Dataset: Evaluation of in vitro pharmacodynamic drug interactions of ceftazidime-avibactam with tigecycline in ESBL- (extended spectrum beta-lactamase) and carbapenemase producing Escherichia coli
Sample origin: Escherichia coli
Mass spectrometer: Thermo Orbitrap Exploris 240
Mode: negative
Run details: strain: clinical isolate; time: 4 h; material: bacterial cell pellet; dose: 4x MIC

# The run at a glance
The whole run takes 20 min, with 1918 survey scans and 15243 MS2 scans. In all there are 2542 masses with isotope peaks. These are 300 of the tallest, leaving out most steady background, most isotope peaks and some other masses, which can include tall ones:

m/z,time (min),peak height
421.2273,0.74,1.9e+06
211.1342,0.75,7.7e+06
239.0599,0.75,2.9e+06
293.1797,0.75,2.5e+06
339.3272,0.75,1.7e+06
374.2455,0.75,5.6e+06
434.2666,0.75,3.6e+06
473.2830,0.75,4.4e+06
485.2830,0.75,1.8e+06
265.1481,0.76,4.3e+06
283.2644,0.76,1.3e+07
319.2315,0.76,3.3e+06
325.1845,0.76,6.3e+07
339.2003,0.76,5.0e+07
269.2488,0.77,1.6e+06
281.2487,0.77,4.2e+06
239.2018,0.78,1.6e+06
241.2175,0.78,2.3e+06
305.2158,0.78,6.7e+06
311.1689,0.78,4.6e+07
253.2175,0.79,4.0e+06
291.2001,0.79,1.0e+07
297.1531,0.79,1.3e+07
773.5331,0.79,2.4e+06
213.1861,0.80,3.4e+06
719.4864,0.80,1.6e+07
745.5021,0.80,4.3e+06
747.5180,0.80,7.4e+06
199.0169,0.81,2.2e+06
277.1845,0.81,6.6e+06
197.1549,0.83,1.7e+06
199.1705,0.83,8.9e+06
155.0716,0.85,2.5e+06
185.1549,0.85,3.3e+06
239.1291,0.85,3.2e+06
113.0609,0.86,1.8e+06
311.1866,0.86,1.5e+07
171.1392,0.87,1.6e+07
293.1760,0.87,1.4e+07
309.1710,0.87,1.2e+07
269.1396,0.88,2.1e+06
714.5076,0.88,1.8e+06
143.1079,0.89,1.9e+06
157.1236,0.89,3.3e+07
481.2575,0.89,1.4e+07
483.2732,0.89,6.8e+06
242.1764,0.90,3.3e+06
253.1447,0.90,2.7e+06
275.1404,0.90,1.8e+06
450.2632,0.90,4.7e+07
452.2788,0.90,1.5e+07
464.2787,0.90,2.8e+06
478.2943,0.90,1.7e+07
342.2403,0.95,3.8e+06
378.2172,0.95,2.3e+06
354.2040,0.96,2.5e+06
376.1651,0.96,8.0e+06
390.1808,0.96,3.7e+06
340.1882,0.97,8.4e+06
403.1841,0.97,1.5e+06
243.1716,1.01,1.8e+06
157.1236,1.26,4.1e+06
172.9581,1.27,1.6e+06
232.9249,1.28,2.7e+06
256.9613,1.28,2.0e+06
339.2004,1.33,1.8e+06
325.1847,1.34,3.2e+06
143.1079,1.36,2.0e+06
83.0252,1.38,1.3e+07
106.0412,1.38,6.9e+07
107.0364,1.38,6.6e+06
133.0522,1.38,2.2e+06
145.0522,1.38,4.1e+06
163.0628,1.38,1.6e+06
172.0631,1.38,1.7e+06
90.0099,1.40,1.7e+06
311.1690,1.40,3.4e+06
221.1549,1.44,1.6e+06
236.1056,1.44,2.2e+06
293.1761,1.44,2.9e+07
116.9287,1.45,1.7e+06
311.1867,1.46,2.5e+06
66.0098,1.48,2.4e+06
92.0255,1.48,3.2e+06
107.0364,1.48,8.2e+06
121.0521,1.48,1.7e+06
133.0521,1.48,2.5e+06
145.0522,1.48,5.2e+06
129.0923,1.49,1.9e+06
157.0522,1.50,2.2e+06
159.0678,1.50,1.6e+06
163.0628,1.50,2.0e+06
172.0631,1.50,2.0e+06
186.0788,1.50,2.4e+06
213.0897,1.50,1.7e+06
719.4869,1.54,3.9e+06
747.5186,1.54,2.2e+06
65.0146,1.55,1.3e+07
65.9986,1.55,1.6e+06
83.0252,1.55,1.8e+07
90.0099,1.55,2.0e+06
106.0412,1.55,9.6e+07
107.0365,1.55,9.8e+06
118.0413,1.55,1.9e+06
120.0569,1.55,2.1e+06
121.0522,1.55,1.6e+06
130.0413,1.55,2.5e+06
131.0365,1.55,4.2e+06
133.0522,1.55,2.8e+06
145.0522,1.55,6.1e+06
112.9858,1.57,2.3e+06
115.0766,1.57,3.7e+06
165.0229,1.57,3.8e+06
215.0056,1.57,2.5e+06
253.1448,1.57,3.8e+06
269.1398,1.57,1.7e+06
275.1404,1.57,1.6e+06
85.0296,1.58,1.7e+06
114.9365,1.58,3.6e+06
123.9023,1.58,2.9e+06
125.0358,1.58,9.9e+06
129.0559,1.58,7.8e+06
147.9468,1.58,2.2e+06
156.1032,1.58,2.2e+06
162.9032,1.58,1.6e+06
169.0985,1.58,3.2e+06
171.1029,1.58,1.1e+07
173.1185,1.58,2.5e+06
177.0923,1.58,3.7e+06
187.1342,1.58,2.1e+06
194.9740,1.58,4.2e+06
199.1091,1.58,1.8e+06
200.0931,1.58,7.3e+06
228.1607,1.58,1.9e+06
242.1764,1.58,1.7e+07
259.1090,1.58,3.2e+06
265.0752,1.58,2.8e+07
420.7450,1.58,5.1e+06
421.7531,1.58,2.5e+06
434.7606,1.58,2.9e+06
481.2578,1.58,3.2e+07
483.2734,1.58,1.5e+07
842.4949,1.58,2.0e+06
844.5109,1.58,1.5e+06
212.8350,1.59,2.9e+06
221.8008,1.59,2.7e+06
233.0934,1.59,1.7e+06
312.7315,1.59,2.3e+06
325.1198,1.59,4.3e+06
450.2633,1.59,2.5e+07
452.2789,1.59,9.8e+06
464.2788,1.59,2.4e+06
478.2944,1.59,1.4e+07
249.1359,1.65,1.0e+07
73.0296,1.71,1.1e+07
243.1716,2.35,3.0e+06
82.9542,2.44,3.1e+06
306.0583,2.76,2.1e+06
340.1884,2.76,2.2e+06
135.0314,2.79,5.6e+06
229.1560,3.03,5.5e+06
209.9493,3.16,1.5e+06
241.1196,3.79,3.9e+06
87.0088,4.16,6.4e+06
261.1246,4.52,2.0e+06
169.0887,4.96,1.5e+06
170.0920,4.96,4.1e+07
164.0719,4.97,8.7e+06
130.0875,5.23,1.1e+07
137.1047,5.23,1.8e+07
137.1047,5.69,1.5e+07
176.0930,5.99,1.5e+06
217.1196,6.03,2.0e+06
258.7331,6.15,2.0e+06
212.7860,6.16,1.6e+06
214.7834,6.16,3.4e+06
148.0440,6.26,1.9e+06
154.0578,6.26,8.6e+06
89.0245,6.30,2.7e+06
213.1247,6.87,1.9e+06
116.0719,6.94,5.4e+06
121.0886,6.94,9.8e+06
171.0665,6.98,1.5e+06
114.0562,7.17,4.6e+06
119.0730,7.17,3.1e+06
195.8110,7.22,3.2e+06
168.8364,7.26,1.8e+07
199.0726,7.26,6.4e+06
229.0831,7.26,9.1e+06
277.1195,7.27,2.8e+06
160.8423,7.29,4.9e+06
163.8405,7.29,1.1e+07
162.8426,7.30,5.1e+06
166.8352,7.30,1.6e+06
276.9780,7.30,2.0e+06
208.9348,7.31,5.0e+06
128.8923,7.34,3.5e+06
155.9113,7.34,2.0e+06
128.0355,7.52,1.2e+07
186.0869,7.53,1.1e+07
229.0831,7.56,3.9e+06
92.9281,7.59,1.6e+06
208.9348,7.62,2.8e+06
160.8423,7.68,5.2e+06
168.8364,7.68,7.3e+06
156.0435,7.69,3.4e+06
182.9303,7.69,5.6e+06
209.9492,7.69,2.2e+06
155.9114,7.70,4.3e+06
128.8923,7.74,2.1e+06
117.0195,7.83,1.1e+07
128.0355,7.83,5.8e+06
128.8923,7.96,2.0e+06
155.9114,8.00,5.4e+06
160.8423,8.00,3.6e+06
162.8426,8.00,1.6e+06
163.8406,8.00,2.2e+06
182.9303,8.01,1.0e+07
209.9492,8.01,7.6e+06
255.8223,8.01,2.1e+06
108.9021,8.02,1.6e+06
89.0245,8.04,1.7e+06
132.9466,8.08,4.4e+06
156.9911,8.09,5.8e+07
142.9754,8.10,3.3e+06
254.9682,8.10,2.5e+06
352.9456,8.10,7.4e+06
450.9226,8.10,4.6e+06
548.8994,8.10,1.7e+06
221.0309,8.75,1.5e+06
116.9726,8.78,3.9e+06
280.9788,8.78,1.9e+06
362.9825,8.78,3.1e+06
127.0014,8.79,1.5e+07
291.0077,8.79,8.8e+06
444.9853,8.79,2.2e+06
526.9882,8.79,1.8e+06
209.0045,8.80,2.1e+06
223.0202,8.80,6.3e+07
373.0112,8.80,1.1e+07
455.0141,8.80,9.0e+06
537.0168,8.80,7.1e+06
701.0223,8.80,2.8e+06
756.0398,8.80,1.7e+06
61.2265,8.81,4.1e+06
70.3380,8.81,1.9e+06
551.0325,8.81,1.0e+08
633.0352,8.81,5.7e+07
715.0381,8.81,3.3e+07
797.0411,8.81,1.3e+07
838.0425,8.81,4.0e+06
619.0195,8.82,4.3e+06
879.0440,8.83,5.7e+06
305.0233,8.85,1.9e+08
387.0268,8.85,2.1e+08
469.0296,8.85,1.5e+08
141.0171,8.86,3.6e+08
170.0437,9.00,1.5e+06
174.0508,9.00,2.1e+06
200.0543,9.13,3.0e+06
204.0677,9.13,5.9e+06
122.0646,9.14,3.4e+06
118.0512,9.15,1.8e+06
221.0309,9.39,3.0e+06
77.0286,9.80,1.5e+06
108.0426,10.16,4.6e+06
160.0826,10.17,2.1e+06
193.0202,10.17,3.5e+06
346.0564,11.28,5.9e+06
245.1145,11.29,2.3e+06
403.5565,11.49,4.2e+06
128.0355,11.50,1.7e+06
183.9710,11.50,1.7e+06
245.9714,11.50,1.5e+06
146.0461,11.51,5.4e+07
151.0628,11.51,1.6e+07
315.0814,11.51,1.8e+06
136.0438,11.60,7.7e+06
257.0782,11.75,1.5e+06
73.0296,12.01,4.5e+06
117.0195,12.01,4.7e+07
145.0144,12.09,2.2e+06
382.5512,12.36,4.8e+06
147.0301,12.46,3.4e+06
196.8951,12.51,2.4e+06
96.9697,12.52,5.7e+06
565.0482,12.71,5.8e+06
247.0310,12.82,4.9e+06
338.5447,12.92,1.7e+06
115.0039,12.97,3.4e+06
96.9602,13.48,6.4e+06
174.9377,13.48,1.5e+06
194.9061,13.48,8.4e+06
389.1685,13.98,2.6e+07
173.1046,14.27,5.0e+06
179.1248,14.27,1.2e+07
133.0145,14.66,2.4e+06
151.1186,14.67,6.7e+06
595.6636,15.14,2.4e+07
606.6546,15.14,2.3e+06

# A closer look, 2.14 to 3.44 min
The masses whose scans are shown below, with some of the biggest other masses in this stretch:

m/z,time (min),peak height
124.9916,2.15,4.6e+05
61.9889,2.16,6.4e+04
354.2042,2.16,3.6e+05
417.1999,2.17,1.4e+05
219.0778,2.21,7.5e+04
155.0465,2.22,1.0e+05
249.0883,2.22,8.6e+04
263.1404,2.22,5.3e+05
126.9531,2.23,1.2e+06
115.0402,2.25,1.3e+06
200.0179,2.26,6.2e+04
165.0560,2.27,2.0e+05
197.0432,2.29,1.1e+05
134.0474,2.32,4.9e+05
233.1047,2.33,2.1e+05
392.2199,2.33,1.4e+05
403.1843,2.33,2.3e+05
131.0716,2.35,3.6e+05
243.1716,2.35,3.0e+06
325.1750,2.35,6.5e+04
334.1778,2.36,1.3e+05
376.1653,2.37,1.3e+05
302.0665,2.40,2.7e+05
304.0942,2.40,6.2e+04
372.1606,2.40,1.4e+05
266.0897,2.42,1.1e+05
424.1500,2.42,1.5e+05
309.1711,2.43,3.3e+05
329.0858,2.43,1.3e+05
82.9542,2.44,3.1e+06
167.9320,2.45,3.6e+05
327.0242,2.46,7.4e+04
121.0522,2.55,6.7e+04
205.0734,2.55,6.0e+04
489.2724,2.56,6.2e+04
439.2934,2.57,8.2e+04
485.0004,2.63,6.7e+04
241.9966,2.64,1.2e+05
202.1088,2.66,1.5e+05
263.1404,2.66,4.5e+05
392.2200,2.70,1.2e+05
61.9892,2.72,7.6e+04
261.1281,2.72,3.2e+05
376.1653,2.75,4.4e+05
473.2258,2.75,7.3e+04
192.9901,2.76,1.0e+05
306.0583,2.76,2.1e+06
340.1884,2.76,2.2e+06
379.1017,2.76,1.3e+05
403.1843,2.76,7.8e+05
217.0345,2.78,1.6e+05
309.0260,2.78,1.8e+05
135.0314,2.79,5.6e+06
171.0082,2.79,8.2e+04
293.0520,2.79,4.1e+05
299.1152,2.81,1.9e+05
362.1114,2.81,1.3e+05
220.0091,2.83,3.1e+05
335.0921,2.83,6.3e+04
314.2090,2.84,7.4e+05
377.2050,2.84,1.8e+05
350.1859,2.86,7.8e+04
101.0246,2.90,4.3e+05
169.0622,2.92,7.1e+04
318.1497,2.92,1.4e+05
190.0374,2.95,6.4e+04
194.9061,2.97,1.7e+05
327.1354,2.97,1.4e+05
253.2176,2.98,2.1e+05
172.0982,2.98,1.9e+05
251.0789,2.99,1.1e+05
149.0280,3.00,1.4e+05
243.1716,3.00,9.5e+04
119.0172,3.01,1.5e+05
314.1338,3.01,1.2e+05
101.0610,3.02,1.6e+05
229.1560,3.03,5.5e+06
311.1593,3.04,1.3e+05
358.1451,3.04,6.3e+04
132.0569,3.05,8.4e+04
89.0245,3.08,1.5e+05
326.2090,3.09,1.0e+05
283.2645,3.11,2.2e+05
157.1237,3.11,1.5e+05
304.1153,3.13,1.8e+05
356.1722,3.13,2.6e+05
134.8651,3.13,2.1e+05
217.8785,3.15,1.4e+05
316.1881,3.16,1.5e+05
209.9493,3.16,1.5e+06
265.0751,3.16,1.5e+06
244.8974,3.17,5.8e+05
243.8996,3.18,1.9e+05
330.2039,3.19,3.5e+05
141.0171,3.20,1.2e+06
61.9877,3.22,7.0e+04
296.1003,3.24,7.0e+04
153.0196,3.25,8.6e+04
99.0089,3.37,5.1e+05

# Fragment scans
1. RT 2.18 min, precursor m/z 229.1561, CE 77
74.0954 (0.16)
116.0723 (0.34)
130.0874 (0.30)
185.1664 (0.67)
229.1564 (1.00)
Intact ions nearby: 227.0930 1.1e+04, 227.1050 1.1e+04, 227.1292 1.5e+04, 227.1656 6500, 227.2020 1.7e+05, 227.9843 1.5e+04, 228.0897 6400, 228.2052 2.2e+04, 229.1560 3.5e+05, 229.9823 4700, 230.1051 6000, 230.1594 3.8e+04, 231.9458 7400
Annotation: Likely formula C11H22N2O3 ([M-H]-, ion C11H21N2O3-). Likely class: Carboxylic acids and derivatives.
Chance of each structure for C11H22N2O3 [M-H]-: Valylleucine, CC(C)CC(NC(=O)C(N)C(C)C)C(=O)O, p=0.24; ValylIsoleucine, CCC(C)C(NC(=O)C(N)C(C)C)C(=O)O, p=0.15; Leucylvaline, CC(C)CC(N)C(=O)NC(C(=O)O)C(C)C, p=0.03; none of these, p=0.58
Peak formulas, by exact mass: 116.0723 C5H10NO2- loss of C6H11NO; 130.0874 C6H12NO2- loss of C5H9NO; 185.1664 C10H21N2O- loss of CO2; 229.1564 C11H21N2O3- (precursor)

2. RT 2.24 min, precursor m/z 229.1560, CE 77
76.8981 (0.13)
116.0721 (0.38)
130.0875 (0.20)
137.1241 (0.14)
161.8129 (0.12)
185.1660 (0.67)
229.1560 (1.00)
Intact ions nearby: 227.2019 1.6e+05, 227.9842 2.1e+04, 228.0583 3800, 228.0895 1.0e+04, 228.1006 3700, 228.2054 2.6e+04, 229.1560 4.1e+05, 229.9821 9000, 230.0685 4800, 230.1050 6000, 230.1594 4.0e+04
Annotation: Likely formula C11H22N2O3 ([M-H]-, ion C11H21N2O3-). Likely class: Carboxylic acids and derivatives.
Chance of each structure for C11H22N2O3 [M-H]-: Valylleucine, CC(C)CC(NC(=O)C(N)C(C)C)C(=O)O, p=0.24; ValylIsoleucine, CCC(C)C(NC(=O)C(N)C(C)C)C(=O)O, p=0.15; Leucylvaline, CC(C)CC(N)C(=O)NC(C(=O)O)C(C)C, p=0.03; none of these, p=0.58
Peak formulas, by exact mass: 116.0721 C5H10NO2- loss of C6H11NO; 130.0875 C6H12NO2- loss of C5H9NO; 185.1660 C10H21N2O- loss of CO2; 229.1560 C11H21N2O3- (precursor)

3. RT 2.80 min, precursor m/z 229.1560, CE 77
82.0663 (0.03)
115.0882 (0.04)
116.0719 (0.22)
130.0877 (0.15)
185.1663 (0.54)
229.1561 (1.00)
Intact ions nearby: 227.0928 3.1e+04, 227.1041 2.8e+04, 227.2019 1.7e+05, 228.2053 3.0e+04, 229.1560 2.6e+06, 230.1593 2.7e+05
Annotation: Likely formula C11H22N2O3 ([M-H]-, ion C11H21N2O3-).
Chance of each structure for C11H22N2O3 [M-H]-: Valylleucine, CC(C)CC(NC(=O)C(N)C(C)C)C(=O)O, p=0.24; ValylIsoleucine, CCC(C)C(NC(=O)C(N)C(C)C)C(=O)O, p=0.15; Leucylvaline, CC(C)CC(N)C(=O)NC(C(=O)O)C(C)C, p=0.03; none of these, p=0.58
Peak formulas, by exact mass: 82.0663 C5H8N- loss of C6H13NO3; 115.0882 C5H11N2O- loss of C6H10O2; 116.0719 C5H10NO2- loss of C6H11NO; 130.0877 C6H12NO2- loss of C5H9NO; 185.1663 C10H21N2O- loss of CO2; 229.1561 C11H21N2O3- (precursor)

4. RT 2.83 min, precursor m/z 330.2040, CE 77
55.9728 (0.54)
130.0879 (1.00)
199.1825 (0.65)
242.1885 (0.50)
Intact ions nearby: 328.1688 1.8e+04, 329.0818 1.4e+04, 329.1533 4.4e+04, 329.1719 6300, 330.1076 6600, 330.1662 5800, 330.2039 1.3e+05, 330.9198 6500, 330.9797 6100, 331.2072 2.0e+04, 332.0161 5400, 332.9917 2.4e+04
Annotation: Composition C15H28N3O5-; not identified further.
Chance of each structure for C15H29N3O5 [M-H]-: Ser-Leu-Leu, CC(C)CC(NC(=O)C(CC(C)C)NC(=O)C(N)CO)C(=O)O, p=0.27; Thr-Val-Leu, CC(C)CC(NC(=O)C(NC(=O)C(N)C(C)O)C(C)C)C(=O)O, p=0.13; Ser-Ile-Ile, CCC(C)C(NC(=O)C(NC(=O)C(N)CO)C(C)CC)C(=O)O, p=0.09; Ile-Ser-Ile, CCC(C)C(N)C(=O)NC(CO)C(=O)NC(C(=O)O)C(C)CC, p=0.08; Ser-Leu-Ile, CCC(C)C(NC(=O)C(CC(C)C)NC(=O)C(N)CO)C(=O)O, p=0.06; none of these, p=0.37
Peak formulas, by exact mass: 130.0879 C6H12NO2-; 199.1825 C11H23N2O- loss of C4H5NO4; 242.1885 C12H24N3O2- loss of C3H4O3

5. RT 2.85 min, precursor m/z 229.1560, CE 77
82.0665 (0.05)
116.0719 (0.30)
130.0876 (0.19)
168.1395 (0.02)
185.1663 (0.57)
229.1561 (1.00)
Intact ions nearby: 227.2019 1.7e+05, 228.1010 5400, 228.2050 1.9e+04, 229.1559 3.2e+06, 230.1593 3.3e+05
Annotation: Composition C11H21N2O3-; not identified further.
Peak formulas, by exact mass: 82.0665 C5H8N- loss of C6H13NO3; 116.0719 C5H10NO2- loss of C6H11NO; 130.0876 C6H12NO2- loss of C5H9NO; 168.1395 C10H18NO- loss of CH3NO2; 185.1663 C10H21N2O- loss of CO2; 229.1561 C11H21N2O3- (precursor)

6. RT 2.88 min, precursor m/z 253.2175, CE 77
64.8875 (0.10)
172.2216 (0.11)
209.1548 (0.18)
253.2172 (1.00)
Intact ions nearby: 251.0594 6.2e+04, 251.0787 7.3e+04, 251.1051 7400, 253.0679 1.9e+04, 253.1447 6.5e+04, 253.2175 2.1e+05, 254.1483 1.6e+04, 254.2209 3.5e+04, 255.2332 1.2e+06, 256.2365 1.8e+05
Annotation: Likely formula C16H30O2 ([M-H]-, ion C16H29O2-).

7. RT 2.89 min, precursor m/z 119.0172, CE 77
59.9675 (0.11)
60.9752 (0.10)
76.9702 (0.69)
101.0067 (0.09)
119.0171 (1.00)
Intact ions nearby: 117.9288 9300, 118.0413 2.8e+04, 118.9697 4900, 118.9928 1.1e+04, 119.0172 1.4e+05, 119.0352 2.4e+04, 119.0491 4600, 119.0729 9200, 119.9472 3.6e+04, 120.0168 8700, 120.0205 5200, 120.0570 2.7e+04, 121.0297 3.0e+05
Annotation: Tentative composition C4H7O2S-. Likely class: Sulfonyls.
Peak formulas, by exact mass: 60.9752 CHOS- loss of C3H6O; 76.9702 CHO2S- loss of C3H6; 101.0067 C4H5OS- loss of H2O; 119.0171 C4H7O2S- (precursor)

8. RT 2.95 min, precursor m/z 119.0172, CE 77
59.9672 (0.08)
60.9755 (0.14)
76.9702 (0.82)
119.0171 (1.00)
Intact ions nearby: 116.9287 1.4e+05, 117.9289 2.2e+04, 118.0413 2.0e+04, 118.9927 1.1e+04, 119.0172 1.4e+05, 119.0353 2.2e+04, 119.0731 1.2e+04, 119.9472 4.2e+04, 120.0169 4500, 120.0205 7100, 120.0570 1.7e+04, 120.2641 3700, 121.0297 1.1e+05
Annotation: Tentative composition C4H7O2S-.
Peak formulas, by exact mass: 60.9755 CHOS- loss of C3H6O; 76.9702 CHO2S- loss of C3H6; 119.0171 C4H7O2S- (precursor)

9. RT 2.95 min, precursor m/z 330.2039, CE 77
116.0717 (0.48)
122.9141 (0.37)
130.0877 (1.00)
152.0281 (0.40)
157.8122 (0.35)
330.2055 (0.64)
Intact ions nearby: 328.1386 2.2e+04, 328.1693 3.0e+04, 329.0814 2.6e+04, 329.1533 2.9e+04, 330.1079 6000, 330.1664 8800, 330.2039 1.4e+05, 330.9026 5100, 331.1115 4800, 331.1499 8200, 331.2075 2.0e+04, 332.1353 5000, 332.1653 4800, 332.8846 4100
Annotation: Tentative composition C15H28N3O5-.
Chance of each structure for C15H29N3O5 [M-H]-: Ile-Ser-Ile, CCC(C)C(N)C(=O)NC(CO)C(=O)NC(C(=O)O)C(C)CC, p=0.28; Ser-Ile-Ile, CCC(C)C(NC(=O)C(NC(=O)C(N)CO)C(C)CC)C(=O)O, p=0.08; Ser-Leu-Leu, CC(C)CC(NC(=O)C(CC(C)C)NC(=O)C(N)CO)C(=O)O, p=0.06; Ser-Ile-Leu, CCC(C)C(NC(=O)C(N)CO)C(=O)NC(CC(C)C)C(=O)O, p=0.05; CC(C)CC(NC(=O)CCC(=O)N(O)CCCCCN)C(=O)O (in silico), p=0.03; none of these, p=0.50
Peak formulas, by exact mass: 116.0717 C5H10NO2-; 130.0877 C6H12NO2-; 330.2055 C15H28N3O5- (precursor)

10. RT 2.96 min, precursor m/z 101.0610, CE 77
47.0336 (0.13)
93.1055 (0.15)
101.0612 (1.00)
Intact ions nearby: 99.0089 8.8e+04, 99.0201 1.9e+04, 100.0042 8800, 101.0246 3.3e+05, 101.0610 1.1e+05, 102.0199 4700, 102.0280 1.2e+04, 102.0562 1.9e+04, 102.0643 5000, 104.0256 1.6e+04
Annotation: Composition C5H9O2-; not identified further. This scan alone may not settle the call. The spectrum may be mixed.

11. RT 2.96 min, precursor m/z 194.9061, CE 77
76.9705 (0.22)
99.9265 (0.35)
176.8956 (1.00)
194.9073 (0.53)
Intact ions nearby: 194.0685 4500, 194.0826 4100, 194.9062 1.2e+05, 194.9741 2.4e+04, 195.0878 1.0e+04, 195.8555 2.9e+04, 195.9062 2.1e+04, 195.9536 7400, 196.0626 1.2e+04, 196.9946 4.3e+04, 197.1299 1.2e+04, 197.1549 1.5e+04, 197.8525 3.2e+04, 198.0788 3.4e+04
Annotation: Likely inorganic or metal-containing ion.

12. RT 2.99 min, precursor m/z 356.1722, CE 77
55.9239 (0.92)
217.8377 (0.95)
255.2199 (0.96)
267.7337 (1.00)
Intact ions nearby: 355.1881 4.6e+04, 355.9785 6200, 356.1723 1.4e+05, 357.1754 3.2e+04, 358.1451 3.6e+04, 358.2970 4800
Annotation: Tentative composition C17H26NO7-. This scan alone may not settle the call. Much of the strong signal is not assigned to this ion.

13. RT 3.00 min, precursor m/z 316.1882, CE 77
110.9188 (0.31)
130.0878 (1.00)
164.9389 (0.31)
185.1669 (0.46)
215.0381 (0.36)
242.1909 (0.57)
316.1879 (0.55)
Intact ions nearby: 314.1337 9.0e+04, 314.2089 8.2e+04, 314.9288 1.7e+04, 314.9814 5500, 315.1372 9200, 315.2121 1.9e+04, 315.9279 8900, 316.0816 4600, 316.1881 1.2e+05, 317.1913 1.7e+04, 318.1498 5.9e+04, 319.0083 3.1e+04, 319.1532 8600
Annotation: Composition C14H26N3O5-; not identified further. This scan alone may not settle the call.

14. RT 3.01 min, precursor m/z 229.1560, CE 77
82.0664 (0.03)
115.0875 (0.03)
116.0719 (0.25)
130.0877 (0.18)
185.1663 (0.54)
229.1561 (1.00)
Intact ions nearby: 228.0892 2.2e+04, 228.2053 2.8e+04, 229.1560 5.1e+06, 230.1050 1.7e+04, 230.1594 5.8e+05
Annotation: Composition C11H21N2O3-; not identified further.
Peak formulas, by exact mass: 82.0664 C5H8N- loss of C6H13NO3; 115.0875 C5H11N2O- loss of C6H10O2; 116.0719 C5H10NO2- loss of C6H11NO; 130.0877 C6H12NO2- loss of C5H9NO; 185.1663 C10H21N2O- loss of CO2; 229.1561 C11H21N2O3- (precursor)

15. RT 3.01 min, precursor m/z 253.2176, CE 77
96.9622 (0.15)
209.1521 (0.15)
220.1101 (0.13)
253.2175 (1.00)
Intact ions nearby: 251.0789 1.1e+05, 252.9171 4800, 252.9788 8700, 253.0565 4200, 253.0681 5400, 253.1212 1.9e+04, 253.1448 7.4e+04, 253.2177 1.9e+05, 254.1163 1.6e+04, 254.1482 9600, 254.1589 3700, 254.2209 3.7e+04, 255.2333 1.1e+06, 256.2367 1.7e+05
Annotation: Likely formula C16H30O2 ([M-H]-, ion C16H29O2-).

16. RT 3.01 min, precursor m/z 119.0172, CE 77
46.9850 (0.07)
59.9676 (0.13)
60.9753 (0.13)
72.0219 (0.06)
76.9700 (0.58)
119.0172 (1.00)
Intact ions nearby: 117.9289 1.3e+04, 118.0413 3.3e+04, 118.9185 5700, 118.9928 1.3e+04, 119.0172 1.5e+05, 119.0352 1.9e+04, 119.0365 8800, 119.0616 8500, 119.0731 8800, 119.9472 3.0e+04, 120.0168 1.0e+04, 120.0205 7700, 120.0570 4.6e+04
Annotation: Tentative composition C4H7O2S-. Likely class: Sulfonyls.
Peak formulas, by exact mass: 60.9753 CHOS- loss of C3H6O; 76.9700 CHO2S- loss of C3H6; 119.0172 C4H7O2S- (precursor)

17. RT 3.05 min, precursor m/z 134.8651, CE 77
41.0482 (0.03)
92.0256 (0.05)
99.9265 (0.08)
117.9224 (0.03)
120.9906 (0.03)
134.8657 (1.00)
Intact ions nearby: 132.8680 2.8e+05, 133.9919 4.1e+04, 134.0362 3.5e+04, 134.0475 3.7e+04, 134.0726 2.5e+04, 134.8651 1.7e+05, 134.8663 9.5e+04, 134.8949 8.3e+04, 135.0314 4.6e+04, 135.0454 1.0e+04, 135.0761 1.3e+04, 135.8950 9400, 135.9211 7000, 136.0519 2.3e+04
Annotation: Likely inorganic or metal-containing ion. This scan alone may not settle the call. The spectrum may be mixed.

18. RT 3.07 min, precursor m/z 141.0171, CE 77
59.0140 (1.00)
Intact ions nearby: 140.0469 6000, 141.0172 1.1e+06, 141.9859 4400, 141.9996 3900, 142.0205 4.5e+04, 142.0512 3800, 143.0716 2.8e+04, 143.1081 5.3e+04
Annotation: Tentative composition C4H4F3O2-.
Chance of each structure for C4H5F3O2 [M-H]-: CCOC(=O)C(F)(F)F, p=0.26; none of these, p=0.74
Peak formulas, by exact mass: 59.0140 C2H3O2- loss of C2HF3

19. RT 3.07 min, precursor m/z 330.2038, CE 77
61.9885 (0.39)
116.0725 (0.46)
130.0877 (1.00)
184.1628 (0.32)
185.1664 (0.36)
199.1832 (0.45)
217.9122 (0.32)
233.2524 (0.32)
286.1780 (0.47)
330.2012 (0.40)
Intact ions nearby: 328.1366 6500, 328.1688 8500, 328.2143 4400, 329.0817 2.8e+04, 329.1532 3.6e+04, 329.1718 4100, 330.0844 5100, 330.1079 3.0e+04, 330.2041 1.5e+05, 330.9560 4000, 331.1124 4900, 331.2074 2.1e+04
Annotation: Tentative composition C15H28N3O5-.
Peak formulas, by exact mass: 116.0725 C5H10NO2-; 130.0877 C6H12NO2-; 185.1664 C10H21N2O- loss of C5H7NO4; 286.1780 C13H24N3O4- loss of C2H4O; 330.2012 C15H28N3O5- (precursor)

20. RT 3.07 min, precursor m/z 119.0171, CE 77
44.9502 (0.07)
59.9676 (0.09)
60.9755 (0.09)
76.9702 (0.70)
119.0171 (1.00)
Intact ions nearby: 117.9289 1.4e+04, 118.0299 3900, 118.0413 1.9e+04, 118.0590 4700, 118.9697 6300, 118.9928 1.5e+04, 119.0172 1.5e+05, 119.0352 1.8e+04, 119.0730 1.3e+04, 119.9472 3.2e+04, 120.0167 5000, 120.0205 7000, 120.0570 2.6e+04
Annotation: Tentative composition C4H7O2S-.
Peak formulas, by exact mass: 60.9755 CHOS- loss of C3H6O; 76.9702 CHO2S- loss of C3H6; 119.0171 C4H7O2S- (precursor)

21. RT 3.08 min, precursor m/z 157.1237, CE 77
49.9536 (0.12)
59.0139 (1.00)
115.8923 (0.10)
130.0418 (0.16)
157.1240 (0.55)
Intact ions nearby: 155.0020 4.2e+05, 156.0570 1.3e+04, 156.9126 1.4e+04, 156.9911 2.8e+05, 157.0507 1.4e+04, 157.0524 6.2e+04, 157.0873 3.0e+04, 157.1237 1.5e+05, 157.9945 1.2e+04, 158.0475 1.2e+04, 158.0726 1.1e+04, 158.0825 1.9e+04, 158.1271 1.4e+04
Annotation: Likely formula C9H18O2 ([M-H]-, ion C9H17O2-). The spectrum may be mixed.
Chance of each structure for C9H18O2 [M-H]-: Heptyl acetate, CCCCCCCOC(C)=O, p=0.30; none of these, p=0.70
Peak formulas, by exact mass: 59.0139 C2H3O2- loss of C7H14; 157.1240 C9H17O2- (precursor)

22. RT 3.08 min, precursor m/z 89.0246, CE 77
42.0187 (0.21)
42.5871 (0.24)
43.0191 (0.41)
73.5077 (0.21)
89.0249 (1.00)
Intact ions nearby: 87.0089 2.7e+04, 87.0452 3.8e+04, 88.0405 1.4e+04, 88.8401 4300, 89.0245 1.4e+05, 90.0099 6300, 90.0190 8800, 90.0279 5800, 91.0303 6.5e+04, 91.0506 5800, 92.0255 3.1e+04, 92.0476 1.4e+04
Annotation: Composition C3H5O3-; not identified further.

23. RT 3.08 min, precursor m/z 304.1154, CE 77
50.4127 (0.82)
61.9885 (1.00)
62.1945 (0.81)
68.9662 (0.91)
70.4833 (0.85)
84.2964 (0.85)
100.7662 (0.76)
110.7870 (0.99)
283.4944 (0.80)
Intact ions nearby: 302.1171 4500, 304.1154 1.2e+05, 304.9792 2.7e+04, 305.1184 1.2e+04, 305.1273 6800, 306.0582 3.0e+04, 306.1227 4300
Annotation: Tentative composition C11H18N3O7-. This scan alone may not settle the call. Much of the strong signal is not assigned to this ion.

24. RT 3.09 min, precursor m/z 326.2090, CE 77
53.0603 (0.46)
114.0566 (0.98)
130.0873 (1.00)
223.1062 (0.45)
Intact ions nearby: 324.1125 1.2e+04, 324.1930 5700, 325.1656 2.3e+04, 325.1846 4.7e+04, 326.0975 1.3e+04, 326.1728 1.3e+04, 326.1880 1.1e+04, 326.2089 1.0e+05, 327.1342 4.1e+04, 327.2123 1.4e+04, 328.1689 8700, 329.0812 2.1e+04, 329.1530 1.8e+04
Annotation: Tentative composition C16H28N3O4-.
Chance of each structure for C16H29N3O4 [M-H]-: Ile-Val-Pro, CCC(C)C(N)C(=O)NC(C(=O)N1CCCC1C(=O)O)C(C)C, p=0.08; Val-Leu-Pro, CC(C)CC(NC(=O)C(N)C(C)C)C(=O)N1CCCC1C(=O)O, p=0.08; CC=C(N)C(=O)NC(CC(C)C)C(=O)NC(C(=O)O)C(C)CC (in silico), p=0.06; Val-Ile-Pro, CCC(C)C(NC(=O)C(N)C(C)C)C(=O)N1CCCC1C(=O)O, p=0.04; none of these, p=0.74
Peak formulas, by exact mass: 114.0566 C5H8NO2-; 130.0873 C6H12NO2- loss of C10H16N2O2

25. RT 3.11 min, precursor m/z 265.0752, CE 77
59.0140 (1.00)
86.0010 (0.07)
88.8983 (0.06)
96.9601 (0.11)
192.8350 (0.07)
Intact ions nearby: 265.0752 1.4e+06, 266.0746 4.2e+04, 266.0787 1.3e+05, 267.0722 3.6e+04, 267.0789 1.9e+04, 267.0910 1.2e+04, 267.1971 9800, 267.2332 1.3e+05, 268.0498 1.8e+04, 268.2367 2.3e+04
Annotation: Tentative composition C10H17O6S-.
Peak formulas, by exact mass: 59.0140 C2H3O2-; 96.9601 HO4S- loss of C10H16O2

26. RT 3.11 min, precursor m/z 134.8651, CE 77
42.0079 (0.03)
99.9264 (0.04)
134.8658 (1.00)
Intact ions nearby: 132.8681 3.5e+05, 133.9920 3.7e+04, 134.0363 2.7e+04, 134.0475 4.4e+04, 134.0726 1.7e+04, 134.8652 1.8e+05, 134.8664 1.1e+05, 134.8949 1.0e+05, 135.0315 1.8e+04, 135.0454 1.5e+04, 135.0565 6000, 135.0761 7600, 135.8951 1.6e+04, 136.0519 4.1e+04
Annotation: Likely inorganic or metal-containing ion. This scan alone may not settle the call. The spectrum may be mixed.

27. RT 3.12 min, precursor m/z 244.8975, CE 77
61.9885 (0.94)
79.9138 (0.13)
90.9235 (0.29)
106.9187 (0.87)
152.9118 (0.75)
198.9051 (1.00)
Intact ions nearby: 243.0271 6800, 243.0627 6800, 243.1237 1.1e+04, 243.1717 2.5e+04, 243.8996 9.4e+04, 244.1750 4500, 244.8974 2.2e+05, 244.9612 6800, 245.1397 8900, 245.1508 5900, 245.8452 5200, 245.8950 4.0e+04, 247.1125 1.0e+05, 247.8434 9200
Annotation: Likely inorganic or metal-containing ion.

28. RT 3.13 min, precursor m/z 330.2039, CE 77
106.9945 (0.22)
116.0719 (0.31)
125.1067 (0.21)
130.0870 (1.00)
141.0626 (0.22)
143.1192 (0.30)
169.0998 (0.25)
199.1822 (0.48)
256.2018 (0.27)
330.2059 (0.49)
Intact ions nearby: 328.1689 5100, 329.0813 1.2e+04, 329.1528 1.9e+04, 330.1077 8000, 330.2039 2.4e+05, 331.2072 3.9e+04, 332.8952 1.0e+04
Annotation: Composition C15H28N3O5-; not identified further. This scan alone may not settle the call.
Chance of each structure for C15H29N3O5 [M-H]-: Ser-Leu-Leu, CC(C)CC(NC(=O)C(CC(C)C)NC(=O)C(N)CO)C(=O)O, p=0.27; Ser-Ile-Leu, CCC(C)C(NC(=O)C(N)CO)C(=O)NC(CC(C)C)C(=O)O, p=0.08; Ser-Ile-Ile, CCC(C)C(NC(=O)C(NC(=O)C(N)CO)C(C)CC)C(=O)O, p=0.07; Ser-Leu-Ile, CCC(C)C(NC(=O)C(CC(C)C)NC(=O)C(N)CO)C(=O)O, p=0.06; Ile-Ser-Ile, CCC(C)C(N)C(=O)NC(CO)C(=O)NC(C(=O)O)C(C)CC, p=0.06; none of these, p=0.46
Peak formulas, by exact mass: 116.0719 C5H10NO2-; 130.0870 C6H12NO2-; 143.1192 C7H15N2O- loss of C8H13NO4; 199.1822 C11H23N2O- loss of C4H5NO4; 330.2059 C15H28N3O5- (precursor)

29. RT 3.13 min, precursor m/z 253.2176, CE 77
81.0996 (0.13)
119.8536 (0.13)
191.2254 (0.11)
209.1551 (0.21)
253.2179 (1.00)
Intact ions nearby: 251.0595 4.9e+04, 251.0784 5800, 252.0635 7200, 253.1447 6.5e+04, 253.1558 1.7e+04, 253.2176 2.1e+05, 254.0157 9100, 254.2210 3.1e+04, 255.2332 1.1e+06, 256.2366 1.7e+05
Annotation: Likely formula C16H30O2 ([M-H]-, ion C16H29O2-).

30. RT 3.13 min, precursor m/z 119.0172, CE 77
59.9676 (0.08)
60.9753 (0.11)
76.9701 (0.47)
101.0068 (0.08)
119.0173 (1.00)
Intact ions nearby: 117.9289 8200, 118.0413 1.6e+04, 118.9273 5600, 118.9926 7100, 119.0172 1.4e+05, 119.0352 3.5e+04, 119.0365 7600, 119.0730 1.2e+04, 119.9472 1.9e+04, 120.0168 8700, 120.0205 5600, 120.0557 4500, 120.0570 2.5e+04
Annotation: Tentative composition C4H7O2S-. Likely class: Sulfonyls.
Peak formulas, by exact mass: 60.9753 CHOS- loss of C3H6O; 76.9701 CHO2S- loss of C3H6; 101.0068 C4H5OS- loss of H2O; 119.0173 C4H7O2S- (precursor)

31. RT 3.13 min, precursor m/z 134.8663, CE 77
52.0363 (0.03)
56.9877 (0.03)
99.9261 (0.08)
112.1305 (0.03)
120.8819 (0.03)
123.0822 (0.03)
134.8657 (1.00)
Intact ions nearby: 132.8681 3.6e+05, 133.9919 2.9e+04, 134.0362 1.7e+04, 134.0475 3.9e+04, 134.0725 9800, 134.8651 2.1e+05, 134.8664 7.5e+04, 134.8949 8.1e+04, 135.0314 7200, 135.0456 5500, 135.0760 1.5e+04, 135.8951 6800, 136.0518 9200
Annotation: Likely inorganic or metal-containing ion. This scan alone may not settle the call.

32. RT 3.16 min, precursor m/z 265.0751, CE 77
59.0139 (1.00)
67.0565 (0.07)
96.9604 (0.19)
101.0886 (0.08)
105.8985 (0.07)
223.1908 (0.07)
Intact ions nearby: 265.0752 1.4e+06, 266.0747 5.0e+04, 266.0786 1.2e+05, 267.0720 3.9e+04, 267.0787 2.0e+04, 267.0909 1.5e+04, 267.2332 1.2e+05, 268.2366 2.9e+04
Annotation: Tentative composition C10H17O6S-.
Peak formulas, by exact mass: 59.0139 C2H3O2-; 96.9604 HO4S- loss of C10H16O2

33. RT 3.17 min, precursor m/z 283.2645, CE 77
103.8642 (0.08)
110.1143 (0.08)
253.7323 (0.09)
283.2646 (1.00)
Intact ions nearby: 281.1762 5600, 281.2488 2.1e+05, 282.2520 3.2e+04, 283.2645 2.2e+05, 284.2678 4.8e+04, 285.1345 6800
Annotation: Composition C18H35O2-; not identified further.

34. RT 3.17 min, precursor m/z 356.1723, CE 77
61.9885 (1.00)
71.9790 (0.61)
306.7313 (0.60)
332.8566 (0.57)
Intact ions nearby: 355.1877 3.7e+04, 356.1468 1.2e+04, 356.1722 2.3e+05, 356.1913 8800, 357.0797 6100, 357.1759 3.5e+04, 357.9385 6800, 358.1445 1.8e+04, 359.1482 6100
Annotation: Tentative composition C17H26NO7-. This scan alone may not settle the call. Much of the strong signal is not assigned to this ion.

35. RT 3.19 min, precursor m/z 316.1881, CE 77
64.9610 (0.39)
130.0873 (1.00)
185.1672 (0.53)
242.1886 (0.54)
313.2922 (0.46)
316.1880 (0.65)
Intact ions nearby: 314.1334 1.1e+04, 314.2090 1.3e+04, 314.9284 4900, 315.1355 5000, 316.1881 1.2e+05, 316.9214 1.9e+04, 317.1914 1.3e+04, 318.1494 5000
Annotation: Likely formula C14H27N3O5 ([M-H]-, ion C14H26N3O5-). Likely class: Carboxylic acids and derivatives.
Chance of each structure for C14H27N3O5 [M-H]-: Ser-Val-Leu, CC(C)CC(NC(=O)C(NC(=O)C(N)CO)C(C)C)C(=O)O, p=0.37; Ser-Val-Ile, CCC(C)C(NC(=O)C(NC(=O)C(N)CO)C(C)C)C(=O)O, p=0.14; Val-Ser-Leu, CC(C)CC(NC(=O)C(CO)NC(=O)C(N)C(C)C)C(=O)O, p=0.06; Val-Ser-Ile, CCC(C)C(NC(=O)C(CO)NC(=O)C(N)C(C)C)C(=O)O, p=0.04; none of these, p=0.39
Peak formulas, by exact mass: 130.0873 C6H12NO2- loss of C8H14N2O3; 185.1672 C10H21N2O- loss of C4H5NO4; 242.1886 C12H24N3O2- loss of C2H2O3; 316.1880 C14H26N3O5- (precursor)

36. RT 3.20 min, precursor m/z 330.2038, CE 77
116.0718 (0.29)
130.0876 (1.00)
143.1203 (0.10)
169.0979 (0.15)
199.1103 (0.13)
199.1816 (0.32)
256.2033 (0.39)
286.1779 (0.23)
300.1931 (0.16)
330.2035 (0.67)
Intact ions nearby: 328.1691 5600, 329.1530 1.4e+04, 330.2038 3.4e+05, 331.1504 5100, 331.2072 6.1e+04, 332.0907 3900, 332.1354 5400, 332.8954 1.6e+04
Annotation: Likely formula C15H29N3O5 ([M-H]-, ion C15H28N3O5-). Likely class: Carboxylic acids and derivatives.
Chance of each structure for C15H29N3O5 [M-H]-: Ser-Leu-Leu, CC(C)CC(NC(=O)C(CC(C)C)NC(=O)C(N)CO)C(=O)O, p=0.06; Ser-Ile-Leu, CCC(C)C(NC(=O)C(N)CO)C(=O)NC(CC(C)C)C(=O)O, p=0.05; Ser-Ile-Ile, CCC(C)C(NC(=O)C(NC(=O)C(N)CO)C(C)CC)C(=O)O, p=0.04; Ser-Leu-Ile, CCC(C)C(NC(=O)C(CC(C)C)NC(=O)C(N)CO)C(=O)O, p=0.04; none of these, p=0.81
Peak formulas, by exact mass: 116.0718 C5H10NO2-; 130.0876 C6H12NO2-; 169.0979 C8H13N2O2- loss of C7H15NO3; 199.1816 C11H23N2O- loss of C4H5NO4; 256.2033 C13H26N3O2- loss of C2H2O3; 286.1779 C13H24N3O4- loss of C2H4O; 300.1931 C14H26N3O4- loss of CH2O; 330.2035 C15H28N3O5- (precursor)

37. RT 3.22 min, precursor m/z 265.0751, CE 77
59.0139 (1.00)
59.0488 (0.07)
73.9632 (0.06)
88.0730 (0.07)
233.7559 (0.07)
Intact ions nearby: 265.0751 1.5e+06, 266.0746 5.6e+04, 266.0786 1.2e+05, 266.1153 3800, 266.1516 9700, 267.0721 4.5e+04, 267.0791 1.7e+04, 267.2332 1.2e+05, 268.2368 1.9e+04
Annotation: Likely formula C10H18O6S ([M-H]-, ion C10H17O6S-). This scan alone may not settle the call.
Peak formulas, by exact mass: 59.0139 C2H3O2-

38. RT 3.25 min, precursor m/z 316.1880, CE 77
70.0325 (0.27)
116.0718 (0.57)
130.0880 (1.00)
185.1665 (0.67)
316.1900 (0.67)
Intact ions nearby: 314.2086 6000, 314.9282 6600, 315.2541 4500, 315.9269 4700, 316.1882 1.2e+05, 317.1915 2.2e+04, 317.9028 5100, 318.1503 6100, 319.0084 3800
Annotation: Likely formula C14H27N3O5 ([M-H]-, ion C14H26N3O5-). Likely class: Carboxylic acids and derivatives.
Peak formulas, by exact mass: 116.0718 C5H10NO2-; 130.0880 C6H12NO2- loss of C8H14N2O3; 185.1665 C10H21N2O- loss of C4H5NO4; 316.1900 C14H26N3O5- (precursor)

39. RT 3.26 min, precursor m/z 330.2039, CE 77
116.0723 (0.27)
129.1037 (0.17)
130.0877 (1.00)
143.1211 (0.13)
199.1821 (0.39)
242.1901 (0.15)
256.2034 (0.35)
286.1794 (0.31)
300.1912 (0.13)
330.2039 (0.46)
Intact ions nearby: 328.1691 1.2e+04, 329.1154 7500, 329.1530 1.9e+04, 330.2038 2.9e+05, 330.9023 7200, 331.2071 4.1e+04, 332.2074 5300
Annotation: Likely formula C15H29N3O5 ([M-H]-, ion C15H28N3O5-).
Chance of each structure for C15H29N3O5 [M-H]-: Ser-Ile-Leu, CCC(C)C(NC(=O)C(N)CO)C(=O)NC(CC(C)C)C(=O)O, p=0.06; Ser-Leu-Leu, CC(C)CC(NC(=O)C(CC(C)C)NC(=O)C(N)CO)C(=O)O, p=0.05; Ser-Ile-Ile, CCC(C)C(NC(=O)C(NC(=O)C(N)CO)C(C)CC)C(=O)O, p=0.03; none of these, p=0.86
Peak formulas, by exact mass: 116.0723 C5H10NO2-; 129.1037 C6H13N2O-; 130.0877 C6H12NO2-; 199.1821 C11H23N2O- loss of C4H5NO4; 256.2034 C13H26N3O2- loss of C2H2O3; 330.2039 C15H28N3O5- (precursor)

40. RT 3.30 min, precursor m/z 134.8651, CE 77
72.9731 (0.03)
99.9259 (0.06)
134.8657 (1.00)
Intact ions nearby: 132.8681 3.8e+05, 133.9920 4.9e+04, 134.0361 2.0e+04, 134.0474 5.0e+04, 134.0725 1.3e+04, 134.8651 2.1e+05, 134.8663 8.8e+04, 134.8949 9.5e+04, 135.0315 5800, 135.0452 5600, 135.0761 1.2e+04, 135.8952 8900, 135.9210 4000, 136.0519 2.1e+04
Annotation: Likely inorganic or metal-containing ion. This scan alone may not settle the call.

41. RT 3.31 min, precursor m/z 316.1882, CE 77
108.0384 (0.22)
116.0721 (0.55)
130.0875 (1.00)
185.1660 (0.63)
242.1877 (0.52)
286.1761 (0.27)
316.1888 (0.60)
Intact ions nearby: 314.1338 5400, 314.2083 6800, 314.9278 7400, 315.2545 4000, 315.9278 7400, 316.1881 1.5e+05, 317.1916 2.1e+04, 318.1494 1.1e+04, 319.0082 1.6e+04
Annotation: Tentatively Ser-Val-Leu, CC(C)CC(NC(=O)C(NC(=O)C(N)CO)C(C)C)C(=O)O or a related isomer (C14H27N3O5, [M-H]-). Likely class: Carboxylic acids and derivatives.
Chance of each structure for C14H27N3O5 [M-H]-: Ser-Val-Leu, CC(C)CC(NC(=O)C(NC(=O)C(N)CO)C(C)C)C(=O)O, p=0.07; Ser-Val-Ile, CCC(C)C(NC(=O)C(NC(=O)C(N)CO)C(C)C)C(=O)O, p=0.03; none of these, p=0.90
Peak formulas, by exact mass: 116.0721 C5H10NO2-; 130.0875 C6H12NO2- loss of C8H14N2O3; 185.1660 C10H21N2O- loss of C4H5NO4; 242.1877 C12H24N3O2- loss of C2H2O3; 316.1888 C14H26N3O5- (precursor)

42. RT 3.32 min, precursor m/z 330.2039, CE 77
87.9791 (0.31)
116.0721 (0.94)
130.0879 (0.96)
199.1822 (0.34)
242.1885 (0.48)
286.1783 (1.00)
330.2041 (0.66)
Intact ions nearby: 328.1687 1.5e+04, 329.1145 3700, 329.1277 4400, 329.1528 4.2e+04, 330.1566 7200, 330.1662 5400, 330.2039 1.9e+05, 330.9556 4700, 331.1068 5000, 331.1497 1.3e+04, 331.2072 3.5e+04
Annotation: Composition C15H28N3O5-; not identified further. This scan alone may not settle the call.
Chance of each structure for C15H29N3O5 [M-H]-: Ser-Leu-Leu, CC(C)CC(NC(=O)C(CC(C)C)NC(=O)C(N)CO)C(=O)O, p=0.27; Ser-Ile-Leu, CCC(C)C(NC(=O)C(N)CO)C(=O)NC(CC(C)C)C(=O)O, p=0.08; Ser-Ile-Ile, CCC(C)C(NC(=O)C(NC(=O)C(N)CO)C(C)CC)C(=O)O, p=0.07; Ser-Leu-Ile, CCC(C)C(NC(=O)C(CC(C)C)NC(=O)C(N)CO)C(=O)O, p=0.06; Ile-Ser-Ile, CCC(C)C(N)C(=O)NC(CO)C(=O)NC(C(=O)O)C(C)CC, p=0.06; none of these, p=0.46
Peak formulas, by exact mass: 116.0721 C5H10NO2-; 130.0879 C6H12NO2-; 199.1822 C11H23N2O- loss of C4H5NO4; 242.1885 C12H24N3O2- loss of C3H4O3; 286.1783 C13H24N3O4- loss of C2H4O; 330.2041 C15H28N3O5- (precursor)

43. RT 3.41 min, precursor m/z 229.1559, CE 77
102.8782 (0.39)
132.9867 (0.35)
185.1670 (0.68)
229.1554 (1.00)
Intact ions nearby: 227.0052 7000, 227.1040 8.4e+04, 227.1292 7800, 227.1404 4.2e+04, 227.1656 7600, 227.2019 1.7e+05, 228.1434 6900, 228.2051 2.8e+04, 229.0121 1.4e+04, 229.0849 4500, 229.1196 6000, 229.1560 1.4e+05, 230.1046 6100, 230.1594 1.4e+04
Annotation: Likely formula C11H22N2O3 ([M-H]-, ion C11H21N2O3-).

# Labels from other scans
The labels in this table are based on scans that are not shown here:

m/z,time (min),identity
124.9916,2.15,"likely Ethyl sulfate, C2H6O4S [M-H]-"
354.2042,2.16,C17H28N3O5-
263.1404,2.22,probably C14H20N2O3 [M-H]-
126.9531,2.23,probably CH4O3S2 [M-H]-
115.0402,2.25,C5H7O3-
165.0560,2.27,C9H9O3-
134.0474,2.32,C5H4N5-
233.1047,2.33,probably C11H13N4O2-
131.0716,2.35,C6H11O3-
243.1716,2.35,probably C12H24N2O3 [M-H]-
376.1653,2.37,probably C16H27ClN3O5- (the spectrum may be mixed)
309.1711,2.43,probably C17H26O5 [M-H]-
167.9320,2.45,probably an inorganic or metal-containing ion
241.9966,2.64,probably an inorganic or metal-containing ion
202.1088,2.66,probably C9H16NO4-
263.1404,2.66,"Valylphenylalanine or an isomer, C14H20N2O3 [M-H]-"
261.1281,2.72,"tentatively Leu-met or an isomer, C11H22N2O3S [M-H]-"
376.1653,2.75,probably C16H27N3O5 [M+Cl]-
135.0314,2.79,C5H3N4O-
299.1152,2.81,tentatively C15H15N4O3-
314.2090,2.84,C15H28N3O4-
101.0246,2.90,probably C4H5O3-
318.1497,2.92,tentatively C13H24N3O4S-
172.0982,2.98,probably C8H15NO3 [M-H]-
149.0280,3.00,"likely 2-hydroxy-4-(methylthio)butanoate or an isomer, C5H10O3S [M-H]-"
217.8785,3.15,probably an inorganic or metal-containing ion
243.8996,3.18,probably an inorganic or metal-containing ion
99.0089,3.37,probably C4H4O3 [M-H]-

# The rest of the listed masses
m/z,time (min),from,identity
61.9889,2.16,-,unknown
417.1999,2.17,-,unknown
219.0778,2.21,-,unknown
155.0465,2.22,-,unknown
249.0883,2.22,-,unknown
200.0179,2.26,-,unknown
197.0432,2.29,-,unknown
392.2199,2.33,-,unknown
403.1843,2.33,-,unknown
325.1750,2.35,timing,probably [M-H+CH3COONa]- of the molecule that gives 243.1716 (C12H24N2O3)
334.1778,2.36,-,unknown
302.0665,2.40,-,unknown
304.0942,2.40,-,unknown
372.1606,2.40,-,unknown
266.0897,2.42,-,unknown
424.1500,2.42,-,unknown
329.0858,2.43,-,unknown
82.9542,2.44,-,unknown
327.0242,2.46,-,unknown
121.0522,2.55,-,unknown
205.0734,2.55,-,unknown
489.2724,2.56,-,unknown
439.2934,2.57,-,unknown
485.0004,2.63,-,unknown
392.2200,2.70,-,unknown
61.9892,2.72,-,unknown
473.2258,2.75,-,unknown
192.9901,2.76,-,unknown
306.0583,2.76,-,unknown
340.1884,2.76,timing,probably [M-H]- of the molecule that gives 376.1653 (C16H27N3O5)
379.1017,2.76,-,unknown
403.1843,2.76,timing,probably [M+NO3]- of the molecule that gives 376.1653 (C16H27N3O5)
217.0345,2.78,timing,probably [M-H+CH3COONa]- of the molecule that gives 135.0314 (C5H4N4O)
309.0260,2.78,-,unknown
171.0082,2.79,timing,probably [M+Cl]- of the molecule that gives 135.0314 (C5H4N4O)
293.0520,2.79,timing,probably [2M+Na-2H]- of the molecule that gives 135.0314 (C5H4N4O)
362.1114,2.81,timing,probably [M+NO3]- of the molecule that gives 299.1152 (tentatively C15H16N4O3)
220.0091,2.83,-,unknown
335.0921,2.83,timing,probably [M+Cl]- of the molecule that gives 299.1152 (tentatively C15H16N4O3)
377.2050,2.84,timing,probably [M+NO3]- of the molecule that gives 314.2090 (C15H29N3O4)
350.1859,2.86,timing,probably [M+Cl]- of the molecule that gives 314.2090 (C15H29N3O4)
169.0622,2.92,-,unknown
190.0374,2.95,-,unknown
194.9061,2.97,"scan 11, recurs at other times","probably an inorganic or metal-containing ion (perhaps background, or a peak's tail)"
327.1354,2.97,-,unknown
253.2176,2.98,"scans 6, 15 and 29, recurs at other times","probably C16H30O2 [M-H]- (perhaps background, or a peak's tail)"
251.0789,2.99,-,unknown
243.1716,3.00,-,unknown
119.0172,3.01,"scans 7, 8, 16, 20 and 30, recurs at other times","tentatively C4H7O2S- (perhaps background, or a peak's tail)"
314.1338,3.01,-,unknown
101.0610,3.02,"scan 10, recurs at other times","probably C5H9O2- (the spectrum may be mixed) (perhaps background, or a peak's tail)"
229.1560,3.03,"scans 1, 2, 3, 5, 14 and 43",probably C11H22N2O3 [M-H]-
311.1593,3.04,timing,probably [M-H+CH3COONa]- of the molecule that gives 229.1560 (C11H22N2O3)
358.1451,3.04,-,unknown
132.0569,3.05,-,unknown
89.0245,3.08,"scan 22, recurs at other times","probably C3H5O3- (perhaps background, or a peak's tail)"
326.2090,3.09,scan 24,tentatively C16H28N3O4-
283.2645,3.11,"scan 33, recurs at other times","probably C18H35O2- (perhaps background, or a peak's tail)"
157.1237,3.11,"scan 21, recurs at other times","probably C9H18O2 [M-H]- (the spectrum may be mixed) (perhaps background, or a peak's tail)"
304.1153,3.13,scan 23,tentatively C11H18N3O7- (the spectrum may be mixed)
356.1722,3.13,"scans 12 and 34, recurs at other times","tentatively C17H26NO7- (the spectrum may be mixed) (perhaps background, or a peak's tail)"
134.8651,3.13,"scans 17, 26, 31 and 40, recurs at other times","probably an inorganic or metal-containing ion (perhaps background, or a peak's tail)"
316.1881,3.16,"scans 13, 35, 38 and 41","tentatively Ser-Val-Leu or an isomer, C14H27N3O5 [M-H]-"
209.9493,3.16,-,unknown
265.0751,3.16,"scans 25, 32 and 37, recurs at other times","probably C10H18O6S [M-H]- (perhaps background, or a peak's tail)"
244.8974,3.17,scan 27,probably an inorganic or metal-containing ion
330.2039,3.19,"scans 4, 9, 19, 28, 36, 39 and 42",probably C15H29N3O5 [M-H]-
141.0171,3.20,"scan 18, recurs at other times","tentatively C4H4F3O2- (perhaps background, or a peak's tail)"
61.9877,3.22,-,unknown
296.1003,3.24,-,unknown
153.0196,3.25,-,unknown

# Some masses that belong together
- At 2.35 min, 2 masses probably come from one molecule, C12H24N2O3: 243.1716 [M-H]- and 325.1750 [M-H+CH3COONa]-.
- At 2.75 min, 3 masses probably come from one molecule, C16H27N3O5: 376.1653 [M+Cl]-, 340.1884 [M-H]- and 403.1843 [M+NO3]-.
- At 2.79 min, 4 masses probably come from one molecule, C5H4N4O: 135.0314 [M-H]-, 171.0082 [M+Cl]-, 217.0345 [M-H+CH3COONa]- and 293.0520 [2M+Na-2H]-.
- At 2.81 min, 3 masses probably come from one molecule, C15H16N4O3: 299.1152 [M-H]-, 335.0921 [M+Cl]- and 362.1114 [M+NO3]-.
- At 2.84 min, 3 masses probably come from one molecule, C15H29N3O4: 314.2090 [M-H]-, 350.1859 [M+Cl]- and 377.2050 [M+NO3]-.
- At 3.03 min, 2 masses probably come from one molecule, C11H22N2O3: 229.1560 [M-H]- and 311.1593 [M-H+CH3COONa]-.